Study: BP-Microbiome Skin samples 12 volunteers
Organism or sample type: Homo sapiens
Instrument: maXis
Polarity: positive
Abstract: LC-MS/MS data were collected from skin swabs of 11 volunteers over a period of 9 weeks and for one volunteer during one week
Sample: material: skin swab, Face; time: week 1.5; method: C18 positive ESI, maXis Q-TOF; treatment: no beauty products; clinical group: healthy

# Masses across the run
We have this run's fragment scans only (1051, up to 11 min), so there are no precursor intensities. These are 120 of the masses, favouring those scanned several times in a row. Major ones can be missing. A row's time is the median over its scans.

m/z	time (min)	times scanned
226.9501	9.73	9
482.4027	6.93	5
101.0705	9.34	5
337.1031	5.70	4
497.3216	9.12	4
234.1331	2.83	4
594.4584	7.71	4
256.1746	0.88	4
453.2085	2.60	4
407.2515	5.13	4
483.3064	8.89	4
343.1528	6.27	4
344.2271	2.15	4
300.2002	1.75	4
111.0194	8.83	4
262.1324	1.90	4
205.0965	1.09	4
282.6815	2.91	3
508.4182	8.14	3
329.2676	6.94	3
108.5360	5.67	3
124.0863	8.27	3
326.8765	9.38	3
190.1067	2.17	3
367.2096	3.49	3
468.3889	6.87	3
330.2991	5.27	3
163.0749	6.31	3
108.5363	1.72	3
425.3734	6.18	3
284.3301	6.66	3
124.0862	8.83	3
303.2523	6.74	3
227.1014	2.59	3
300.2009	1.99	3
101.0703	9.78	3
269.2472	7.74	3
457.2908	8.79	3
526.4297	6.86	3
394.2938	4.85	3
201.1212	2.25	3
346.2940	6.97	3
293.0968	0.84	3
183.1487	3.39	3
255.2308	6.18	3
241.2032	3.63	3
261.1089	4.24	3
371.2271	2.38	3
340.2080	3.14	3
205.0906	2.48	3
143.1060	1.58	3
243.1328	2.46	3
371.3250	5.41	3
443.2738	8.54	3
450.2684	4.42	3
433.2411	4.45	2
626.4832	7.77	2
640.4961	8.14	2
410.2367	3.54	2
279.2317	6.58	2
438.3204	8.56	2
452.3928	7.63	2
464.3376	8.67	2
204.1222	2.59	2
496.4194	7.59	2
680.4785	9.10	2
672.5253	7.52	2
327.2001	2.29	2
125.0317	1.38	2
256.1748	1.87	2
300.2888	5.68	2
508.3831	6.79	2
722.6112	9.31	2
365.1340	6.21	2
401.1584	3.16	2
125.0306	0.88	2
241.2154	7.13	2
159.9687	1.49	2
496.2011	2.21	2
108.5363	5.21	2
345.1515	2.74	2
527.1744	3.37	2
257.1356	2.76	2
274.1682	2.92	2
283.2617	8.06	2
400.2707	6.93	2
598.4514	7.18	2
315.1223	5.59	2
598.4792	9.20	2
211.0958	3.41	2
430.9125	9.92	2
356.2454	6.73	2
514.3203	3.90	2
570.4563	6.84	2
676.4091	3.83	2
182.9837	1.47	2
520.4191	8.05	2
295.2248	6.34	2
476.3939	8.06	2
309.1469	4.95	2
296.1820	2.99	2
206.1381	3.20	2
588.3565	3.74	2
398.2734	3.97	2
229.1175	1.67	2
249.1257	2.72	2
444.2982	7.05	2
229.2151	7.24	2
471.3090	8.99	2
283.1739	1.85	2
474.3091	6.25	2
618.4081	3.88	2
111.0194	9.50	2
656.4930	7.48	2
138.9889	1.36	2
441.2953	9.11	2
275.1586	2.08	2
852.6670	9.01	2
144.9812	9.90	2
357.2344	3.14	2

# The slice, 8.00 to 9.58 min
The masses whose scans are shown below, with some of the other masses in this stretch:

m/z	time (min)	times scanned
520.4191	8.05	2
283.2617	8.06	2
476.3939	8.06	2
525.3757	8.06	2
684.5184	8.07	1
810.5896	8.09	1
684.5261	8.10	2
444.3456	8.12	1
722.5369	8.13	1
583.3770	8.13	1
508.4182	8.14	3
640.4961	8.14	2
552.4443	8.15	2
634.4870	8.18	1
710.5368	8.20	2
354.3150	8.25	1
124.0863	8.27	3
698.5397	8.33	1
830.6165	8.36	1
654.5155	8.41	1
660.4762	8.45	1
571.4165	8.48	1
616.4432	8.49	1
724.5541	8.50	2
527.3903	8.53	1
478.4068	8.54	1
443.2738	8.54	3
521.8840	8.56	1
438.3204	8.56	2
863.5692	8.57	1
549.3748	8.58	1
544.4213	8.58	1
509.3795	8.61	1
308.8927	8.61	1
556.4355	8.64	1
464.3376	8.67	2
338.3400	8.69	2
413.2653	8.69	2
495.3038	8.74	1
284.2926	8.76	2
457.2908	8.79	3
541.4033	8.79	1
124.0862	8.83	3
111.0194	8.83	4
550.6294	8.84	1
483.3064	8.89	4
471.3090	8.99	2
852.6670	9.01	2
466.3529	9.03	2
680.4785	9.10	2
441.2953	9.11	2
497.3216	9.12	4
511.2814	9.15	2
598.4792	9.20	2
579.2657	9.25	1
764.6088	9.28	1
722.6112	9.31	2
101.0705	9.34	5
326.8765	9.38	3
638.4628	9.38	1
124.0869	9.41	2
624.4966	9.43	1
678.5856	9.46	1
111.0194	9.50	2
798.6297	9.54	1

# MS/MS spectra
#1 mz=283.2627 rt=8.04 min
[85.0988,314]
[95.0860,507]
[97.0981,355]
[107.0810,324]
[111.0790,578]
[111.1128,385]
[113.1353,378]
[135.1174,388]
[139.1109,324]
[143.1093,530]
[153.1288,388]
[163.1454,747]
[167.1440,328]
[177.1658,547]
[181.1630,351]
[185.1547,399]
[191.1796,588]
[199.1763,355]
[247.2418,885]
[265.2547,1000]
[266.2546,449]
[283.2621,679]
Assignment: The ion is C18H35O2+. Much of the strong signal is not assigned to this ion.

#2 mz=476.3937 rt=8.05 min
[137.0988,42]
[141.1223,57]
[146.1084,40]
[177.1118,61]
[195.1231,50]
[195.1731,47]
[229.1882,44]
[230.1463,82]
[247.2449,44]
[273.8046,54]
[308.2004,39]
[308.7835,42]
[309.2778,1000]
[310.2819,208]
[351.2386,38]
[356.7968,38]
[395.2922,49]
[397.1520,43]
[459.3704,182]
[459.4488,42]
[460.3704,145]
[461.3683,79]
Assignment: Likely formula C26H50O6 ([M+NH4]+, ion C26H54NO6+). Much of the strong signal is not assigned to this ion.

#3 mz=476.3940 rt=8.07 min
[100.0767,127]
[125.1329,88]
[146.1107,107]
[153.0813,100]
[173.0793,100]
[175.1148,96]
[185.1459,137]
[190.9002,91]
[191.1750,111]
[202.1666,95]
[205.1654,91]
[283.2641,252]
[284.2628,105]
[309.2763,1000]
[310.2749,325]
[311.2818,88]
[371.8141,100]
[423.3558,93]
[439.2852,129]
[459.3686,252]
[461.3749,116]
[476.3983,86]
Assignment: Likely formula C26H50O6 ([M+NH4]+, ion C26H54NO6+). Much of the strong signal is not assigned to this ion.

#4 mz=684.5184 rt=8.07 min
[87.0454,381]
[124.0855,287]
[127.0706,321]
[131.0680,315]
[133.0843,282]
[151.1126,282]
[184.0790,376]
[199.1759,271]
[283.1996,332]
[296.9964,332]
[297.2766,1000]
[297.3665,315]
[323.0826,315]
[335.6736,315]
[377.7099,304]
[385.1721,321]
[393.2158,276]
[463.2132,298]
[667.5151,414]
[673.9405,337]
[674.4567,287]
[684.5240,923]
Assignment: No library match. No formula scored well. Low-mass fragments fit 151.1126 C10H15O+, 87.0454 C4H7O2+.

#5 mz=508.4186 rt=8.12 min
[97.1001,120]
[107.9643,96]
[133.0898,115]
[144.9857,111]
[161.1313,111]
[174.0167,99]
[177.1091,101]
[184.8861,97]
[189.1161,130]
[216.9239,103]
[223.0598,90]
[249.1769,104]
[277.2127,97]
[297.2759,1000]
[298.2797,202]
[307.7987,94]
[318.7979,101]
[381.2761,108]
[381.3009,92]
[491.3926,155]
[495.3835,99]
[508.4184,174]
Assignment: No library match. No formula scored well. Precursor loses NH3 to 491.3926. Low-mass fragments fit 97.1001 C7H13+.

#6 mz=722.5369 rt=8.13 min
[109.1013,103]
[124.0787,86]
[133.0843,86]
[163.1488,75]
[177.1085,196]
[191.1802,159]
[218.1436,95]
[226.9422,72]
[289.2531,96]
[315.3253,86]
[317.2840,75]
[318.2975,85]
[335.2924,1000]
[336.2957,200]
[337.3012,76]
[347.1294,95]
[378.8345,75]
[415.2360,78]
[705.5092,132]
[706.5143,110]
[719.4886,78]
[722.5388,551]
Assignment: Best ion formula, uncertain: C36H77NNaO11+. Another ion of the same compound would help confirm this. Confidence 0.63.
Annotated peaks:
- 109.1013 = C8H13+
- 133.0843 = C6H13O3+
- 163.1488 = C12H19+
- 191.1802 = C14H23+
- 289.2531 = C20H33O+
- 315.3253 = C20H43O2+
- 318.2975 = C18H40NO3+
- 705.5092 = C36H74NaO11+ (NH3 lost)
- 722.5388 = C36H77NNaO11+ (precursor)

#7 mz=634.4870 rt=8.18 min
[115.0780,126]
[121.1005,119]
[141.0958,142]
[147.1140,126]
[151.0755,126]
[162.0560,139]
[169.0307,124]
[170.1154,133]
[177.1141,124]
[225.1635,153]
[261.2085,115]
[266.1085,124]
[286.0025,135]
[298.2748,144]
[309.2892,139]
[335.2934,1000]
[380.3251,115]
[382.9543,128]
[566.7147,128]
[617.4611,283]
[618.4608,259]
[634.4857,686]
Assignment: Best ion formula, uncertain: C32H69NNaO9+. Another ion of the same compound would help confirm this. Confidence 0.59.
Annotated peaks:
- 121.1005 = C9H13+
- 151.0755 = C9H11O2+
- 162.0560 = C9H8NO2+
- 170.1154 = C7H17NNaO2+
- 225.1635 = C17H21+
- 298.2748 = C18H36NO2+
- 617.4611 = C32H66NaO9+ (NH3 lost)
- 634.4857 = C32H69NNaO9+ (precursor)

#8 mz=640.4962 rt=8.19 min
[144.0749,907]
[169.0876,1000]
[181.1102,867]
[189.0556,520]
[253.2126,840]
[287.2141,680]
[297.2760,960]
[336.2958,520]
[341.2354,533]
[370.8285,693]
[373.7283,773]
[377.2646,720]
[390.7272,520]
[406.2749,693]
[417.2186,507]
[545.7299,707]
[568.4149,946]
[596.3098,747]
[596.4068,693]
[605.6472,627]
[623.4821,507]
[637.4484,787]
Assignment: Best ion formula, uncertain: C33H70NO10+. This scan alone may not settle the call.

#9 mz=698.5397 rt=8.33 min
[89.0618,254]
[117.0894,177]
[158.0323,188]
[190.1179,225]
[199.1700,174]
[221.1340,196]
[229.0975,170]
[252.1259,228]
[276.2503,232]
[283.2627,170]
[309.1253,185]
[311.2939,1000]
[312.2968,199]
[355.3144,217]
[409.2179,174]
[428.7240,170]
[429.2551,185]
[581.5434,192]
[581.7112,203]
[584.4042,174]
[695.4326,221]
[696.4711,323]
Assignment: Best ion formula, uncertain: C36H76NO11+. Much of the strong signal is not assigned to this ion.

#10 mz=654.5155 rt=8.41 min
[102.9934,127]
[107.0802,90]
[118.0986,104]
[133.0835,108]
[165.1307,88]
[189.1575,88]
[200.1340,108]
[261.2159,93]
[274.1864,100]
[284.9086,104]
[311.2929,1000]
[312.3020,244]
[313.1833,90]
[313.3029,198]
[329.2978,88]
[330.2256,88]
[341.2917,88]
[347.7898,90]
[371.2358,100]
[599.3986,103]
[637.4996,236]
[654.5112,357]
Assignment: Best ion formula, uncertain: C34H72NO10+. This scan alone may not settle the call. Confidence 0.72.
Chance of each structure for C34H68O10 [M+NH4]+:
- CCCCCCCCCCCCCCCCCC(=O)OCCOCCOCCOCCOCCOCCOCCOCCO: 28%
- something else: 72%
Annotated peaks:
- 311.2929 = C20H39O2+
- 313.1833 = C13H29O8+
- 330.2256 = C17H32NO5+
- 654.5112 = C34H72NO10+ (precursor)

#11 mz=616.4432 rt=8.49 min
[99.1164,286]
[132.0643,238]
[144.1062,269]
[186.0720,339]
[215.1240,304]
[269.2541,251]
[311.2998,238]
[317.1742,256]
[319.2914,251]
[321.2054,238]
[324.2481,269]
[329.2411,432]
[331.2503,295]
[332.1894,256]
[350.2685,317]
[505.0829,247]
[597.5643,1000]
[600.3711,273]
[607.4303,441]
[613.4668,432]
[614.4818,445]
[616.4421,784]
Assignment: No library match. No formula scored well. Low-mass fragments fit 132.0643 C5H10NO3+, 99.1164 C7H15+.

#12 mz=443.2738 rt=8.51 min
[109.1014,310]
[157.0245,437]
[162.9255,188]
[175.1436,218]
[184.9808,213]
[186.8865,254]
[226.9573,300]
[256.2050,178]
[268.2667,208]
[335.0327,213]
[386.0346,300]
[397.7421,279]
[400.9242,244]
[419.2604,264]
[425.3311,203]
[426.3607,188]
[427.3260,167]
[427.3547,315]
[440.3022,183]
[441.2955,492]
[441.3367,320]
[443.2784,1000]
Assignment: Best ion formula, uncertain: C25H40NaO5+. Another ion of the same compound would help confirm this. Much of the strong signal is not assigned to this ion.

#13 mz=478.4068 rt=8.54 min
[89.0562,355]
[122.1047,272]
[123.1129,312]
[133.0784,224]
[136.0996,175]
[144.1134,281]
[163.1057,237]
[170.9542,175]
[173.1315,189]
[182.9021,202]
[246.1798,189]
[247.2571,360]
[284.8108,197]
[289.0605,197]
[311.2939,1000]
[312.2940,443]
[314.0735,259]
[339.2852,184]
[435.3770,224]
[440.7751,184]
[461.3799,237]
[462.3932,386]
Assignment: Best ion formula, uncertain: C26H56NO6+. This scan alone may not settle the call. Much of the strong signal is not assigned to this ion.

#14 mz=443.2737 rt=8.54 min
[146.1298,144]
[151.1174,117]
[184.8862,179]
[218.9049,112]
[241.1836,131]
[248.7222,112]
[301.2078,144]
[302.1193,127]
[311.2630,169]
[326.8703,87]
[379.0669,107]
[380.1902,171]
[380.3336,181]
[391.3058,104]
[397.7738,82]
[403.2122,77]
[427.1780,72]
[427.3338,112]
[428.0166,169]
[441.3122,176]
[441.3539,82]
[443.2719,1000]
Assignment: The ion is C25H40NaO5+. Another ion of the same compound would help confirm this. Much of the strong signal is not assigned to this ion.

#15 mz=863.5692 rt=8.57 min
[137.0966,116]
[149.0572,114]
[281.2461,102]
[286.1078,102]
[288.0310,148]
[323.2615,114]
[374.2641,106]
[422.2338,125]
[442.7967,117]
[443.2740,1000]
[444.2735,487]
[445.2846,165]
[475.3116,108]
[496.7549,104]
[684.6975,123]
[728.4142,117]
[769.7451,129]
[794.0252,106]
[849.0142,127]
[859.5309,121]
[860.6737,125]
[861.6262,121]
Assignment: Likely formula C25H40O5 ([2M+Na]+, ion C50H80NaO10+). Another ion of the same compound would help confirm this. Confidence 0.81.
Annotated peaks:
- 137.0966 = C9H13O+
- 149.0572 = C7H10NaO2+

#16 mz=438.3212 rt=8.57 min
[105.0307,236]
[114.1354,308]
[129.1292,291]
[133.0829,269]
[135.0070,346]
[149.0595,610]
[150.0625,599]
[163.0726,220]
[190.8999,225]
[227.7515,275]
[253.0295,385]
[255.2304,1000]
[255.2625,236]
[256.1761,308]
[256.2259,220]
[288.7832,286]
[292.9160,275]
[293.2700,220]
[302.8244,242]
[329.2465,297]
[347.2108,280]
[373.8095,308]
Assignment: Appears at about the same time as scan 15, and together they fit one molecule, C25H40O5, as [2M+Na]+ there and [M+NH4]+ here. That would make the ion C25H44NO5+.

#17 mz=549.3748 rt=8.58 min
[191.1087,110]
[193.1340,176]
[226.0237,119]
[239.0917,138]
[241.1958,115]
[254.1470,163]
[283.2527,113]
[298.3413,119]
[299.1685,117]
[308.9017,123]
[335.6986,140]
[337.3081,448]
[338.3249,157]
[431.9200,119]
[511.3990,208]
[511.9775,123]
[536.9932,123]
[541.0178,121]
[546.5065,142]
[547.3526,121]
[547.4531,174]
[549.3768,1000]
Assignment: Best ion formula, uncertain: C30H54NaO7+. Another ion of the same compound would help confirm this.

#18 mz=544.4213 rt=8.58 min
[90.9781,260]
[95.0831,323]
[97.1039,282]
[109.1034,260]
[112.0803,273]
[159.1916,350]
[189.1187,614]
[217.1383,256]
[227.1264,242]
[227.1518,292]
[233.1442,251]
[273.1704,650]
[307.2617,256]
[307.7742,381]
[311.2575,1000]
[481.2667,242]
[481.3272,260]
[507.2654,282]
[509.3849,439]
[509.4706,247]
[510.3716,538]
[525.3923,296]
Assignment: Best ion formula, uncertain: C30H58NO7+. Much of the strong signal is not assigned to this ion.

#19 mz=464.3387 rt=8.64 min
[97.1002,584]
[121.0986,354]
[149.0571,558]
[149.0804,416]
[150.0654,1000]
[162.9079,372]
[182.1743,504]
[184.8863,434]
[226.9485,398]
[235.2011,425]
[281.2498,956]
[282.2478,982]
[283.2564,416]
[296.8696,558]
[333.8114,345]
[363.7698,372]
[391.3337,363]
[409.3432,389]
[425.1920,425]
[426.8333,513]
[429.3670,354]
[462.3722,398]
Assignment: Best ion formula, uncertain: C27H46NO5+. This scan alone may not settle the call. Much of the strong signal is not assigned to this ion.

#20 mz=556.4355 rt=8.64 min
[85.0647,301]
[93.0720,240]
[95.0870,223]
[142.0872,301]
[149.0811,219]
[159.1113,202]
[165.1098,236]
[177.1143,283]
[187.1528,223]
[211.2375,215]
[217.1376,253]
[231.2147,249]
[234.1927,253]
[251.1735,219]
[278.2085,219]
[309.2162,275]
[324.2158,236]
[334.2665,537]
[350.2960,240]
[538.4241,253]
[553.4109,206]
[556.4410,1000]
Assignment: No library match. No formula scored well. Precursor loses H2O to 538.4241. Low-mass fragments fit 142.0872 C7H12NO2+.

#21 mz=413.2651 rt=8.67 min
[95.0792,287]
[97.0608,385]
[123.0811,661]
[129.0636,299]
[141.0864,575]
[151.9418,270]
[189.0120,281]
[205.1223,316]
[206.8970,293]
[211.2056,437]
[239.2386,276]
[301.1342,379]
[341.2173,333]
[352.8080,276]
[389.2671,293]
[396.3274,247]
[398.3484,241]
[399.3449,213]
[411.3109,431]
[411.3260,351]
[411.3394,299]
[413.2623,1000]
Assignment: The ion is C24H38NaO4+. This scan alone may not settle the call. Much of the strong signal is not assigned to this ion.

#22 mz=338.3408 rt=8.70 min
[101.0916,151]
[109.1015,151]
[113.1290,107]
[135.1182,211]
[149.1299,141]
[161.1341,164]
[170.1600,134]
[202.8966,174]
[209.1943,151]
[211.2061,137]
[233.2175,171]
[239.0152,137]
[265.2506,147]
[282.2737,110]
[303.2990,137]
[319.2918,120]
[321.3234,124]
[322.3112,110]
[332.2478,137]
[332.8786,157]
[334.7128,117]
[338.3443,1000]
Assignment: Best ion formula, uncertain: C22H44NO+. This scan alone may not settle the call.

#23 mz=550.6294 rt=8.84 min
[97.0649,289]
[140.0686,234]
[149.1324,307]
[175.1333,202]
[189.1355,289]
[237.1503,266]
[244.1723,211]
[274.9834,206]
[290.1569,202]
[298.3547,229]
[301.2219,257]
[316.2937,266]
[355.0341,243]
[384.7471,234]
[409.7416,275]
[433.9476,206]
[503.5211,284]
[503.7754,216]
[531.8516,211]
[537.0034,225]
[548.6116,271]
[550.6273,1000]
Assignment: Best ion formula, uncertain: C38H80N+. Much of the strong signal is not assigned to this ion.

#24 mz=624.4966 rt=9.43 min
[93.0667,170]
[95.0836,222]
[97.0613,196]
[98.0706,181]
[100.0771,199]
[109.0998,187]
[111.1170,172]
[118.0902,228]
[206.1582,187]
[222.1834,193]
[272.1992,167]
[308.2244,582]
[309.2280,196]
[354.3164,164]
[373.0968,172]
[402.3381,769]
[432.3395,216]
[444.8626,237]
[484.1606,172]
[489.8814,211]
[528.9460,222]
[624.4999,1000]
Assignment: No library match. No formula scored well. Low-mass fragments fit 111.1170 C8H15+, 100.0771 C5H10NO+.

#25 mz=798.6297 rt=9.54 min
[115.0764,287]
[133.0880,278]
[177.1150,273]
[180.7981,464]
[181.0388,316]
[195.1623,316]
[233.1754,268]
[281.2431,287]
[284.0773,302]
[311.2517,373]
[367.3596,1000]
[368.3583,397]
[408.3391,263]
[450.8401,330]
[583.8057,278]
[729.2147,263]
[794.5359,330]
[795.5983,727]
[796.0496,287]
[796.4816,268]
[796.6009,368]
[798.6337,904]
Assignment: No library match. No formula scored well. Low-mass fragments fit 115.0764 C6H11O2+.

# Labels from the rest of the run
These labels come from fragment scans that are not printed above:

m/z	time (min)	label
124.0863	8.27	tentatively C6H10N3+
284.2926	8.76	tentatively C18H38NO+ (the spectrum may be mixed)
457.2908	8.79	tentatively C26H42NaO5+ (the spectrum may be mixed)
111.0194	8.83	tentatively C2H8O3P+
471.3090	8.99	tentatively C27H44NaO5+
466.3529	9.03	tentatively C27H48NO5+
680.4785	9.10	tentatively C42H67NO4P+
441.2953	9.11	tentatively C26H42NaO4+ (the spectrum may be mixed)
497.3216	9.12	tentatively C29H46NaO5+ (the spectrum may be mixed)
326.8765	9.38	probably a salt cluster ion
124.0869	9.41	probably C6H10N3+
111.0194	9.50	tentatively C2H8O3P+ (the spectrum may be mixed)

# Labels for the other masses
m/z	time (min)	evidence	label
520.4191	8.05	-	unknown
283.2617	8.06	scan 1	probably C18H35O2+ (the spectrum may be mixed)
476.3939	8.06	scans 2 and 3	probably C26H50O6 [M+NH4]+ (the spectrum may be mixed)
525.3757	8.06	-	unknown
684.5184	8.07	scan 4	unknown
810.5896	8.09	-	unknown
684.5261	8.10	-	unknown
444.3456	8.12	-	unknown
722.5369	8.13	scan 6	tentatively C36H77NNaO11+
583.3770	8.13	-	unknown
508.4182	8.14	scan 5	unknown
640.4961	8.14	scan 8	tentatively C33H70NO10+
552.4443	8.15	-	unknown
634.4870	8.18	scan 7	tentatively C32H69NNaO9+
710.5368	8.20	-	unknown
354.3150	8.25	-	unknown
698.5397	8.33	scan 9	tentatively C36H76NO11+ (the spectrum may be mixed)
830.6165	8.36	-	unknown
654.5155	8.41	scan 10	tentatively C34H72NO10+
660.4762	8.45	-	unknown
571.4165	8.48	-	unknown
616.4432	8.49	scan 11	unknown
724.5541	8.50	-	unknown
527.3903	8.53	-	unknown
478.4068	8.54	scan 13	tentatively C26H56NO6+ (the spectrum may be mixed)
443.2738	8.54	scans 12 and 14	tentatively C25H40NaO5+ (the spectrum may be mixed)
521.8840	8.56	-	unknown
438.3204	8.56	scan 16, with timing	probably [M+NH4]+ of the molecule that gives 863.5692 (C25H40O5)
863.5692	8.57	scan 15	probably C25H40O5 [2M+Na]+
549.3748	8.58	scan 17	tentatively C30H54NaO7+
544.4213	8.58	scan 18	tentatively C30H58NO7+ (the spectrum may be mixed)
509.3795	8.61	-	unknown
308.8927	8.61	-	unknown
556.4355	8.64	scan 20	unknown
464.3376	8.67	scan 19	tentatively C27H46NO5+ (the spectrum may be mixed)
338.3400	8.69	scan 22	tentatively C22H44NO+
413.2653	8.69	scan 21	probably C24H38NaO4+ (the spectrum may be mixed)
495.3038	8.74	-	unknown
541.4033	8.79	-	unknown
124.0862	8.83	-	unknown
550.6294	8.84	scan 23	tentatively C38H80N+ (the spectrum may be mixed)
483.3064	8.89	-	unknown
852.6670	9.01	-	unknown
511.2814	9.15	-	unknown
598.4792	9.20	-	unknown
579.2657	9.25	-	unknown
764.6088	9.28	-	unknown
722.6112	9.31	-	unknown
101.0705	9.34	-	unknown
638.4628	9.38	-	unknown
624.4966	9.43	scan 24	unknown
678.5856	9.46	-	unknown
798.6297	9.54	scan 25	unknown

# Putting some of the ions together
- At 8.57 min, 2 masses probably come from one molecule, C25H40O5: 863.5692 [2M+Na]+ and 438.3204 [M+NH4]+.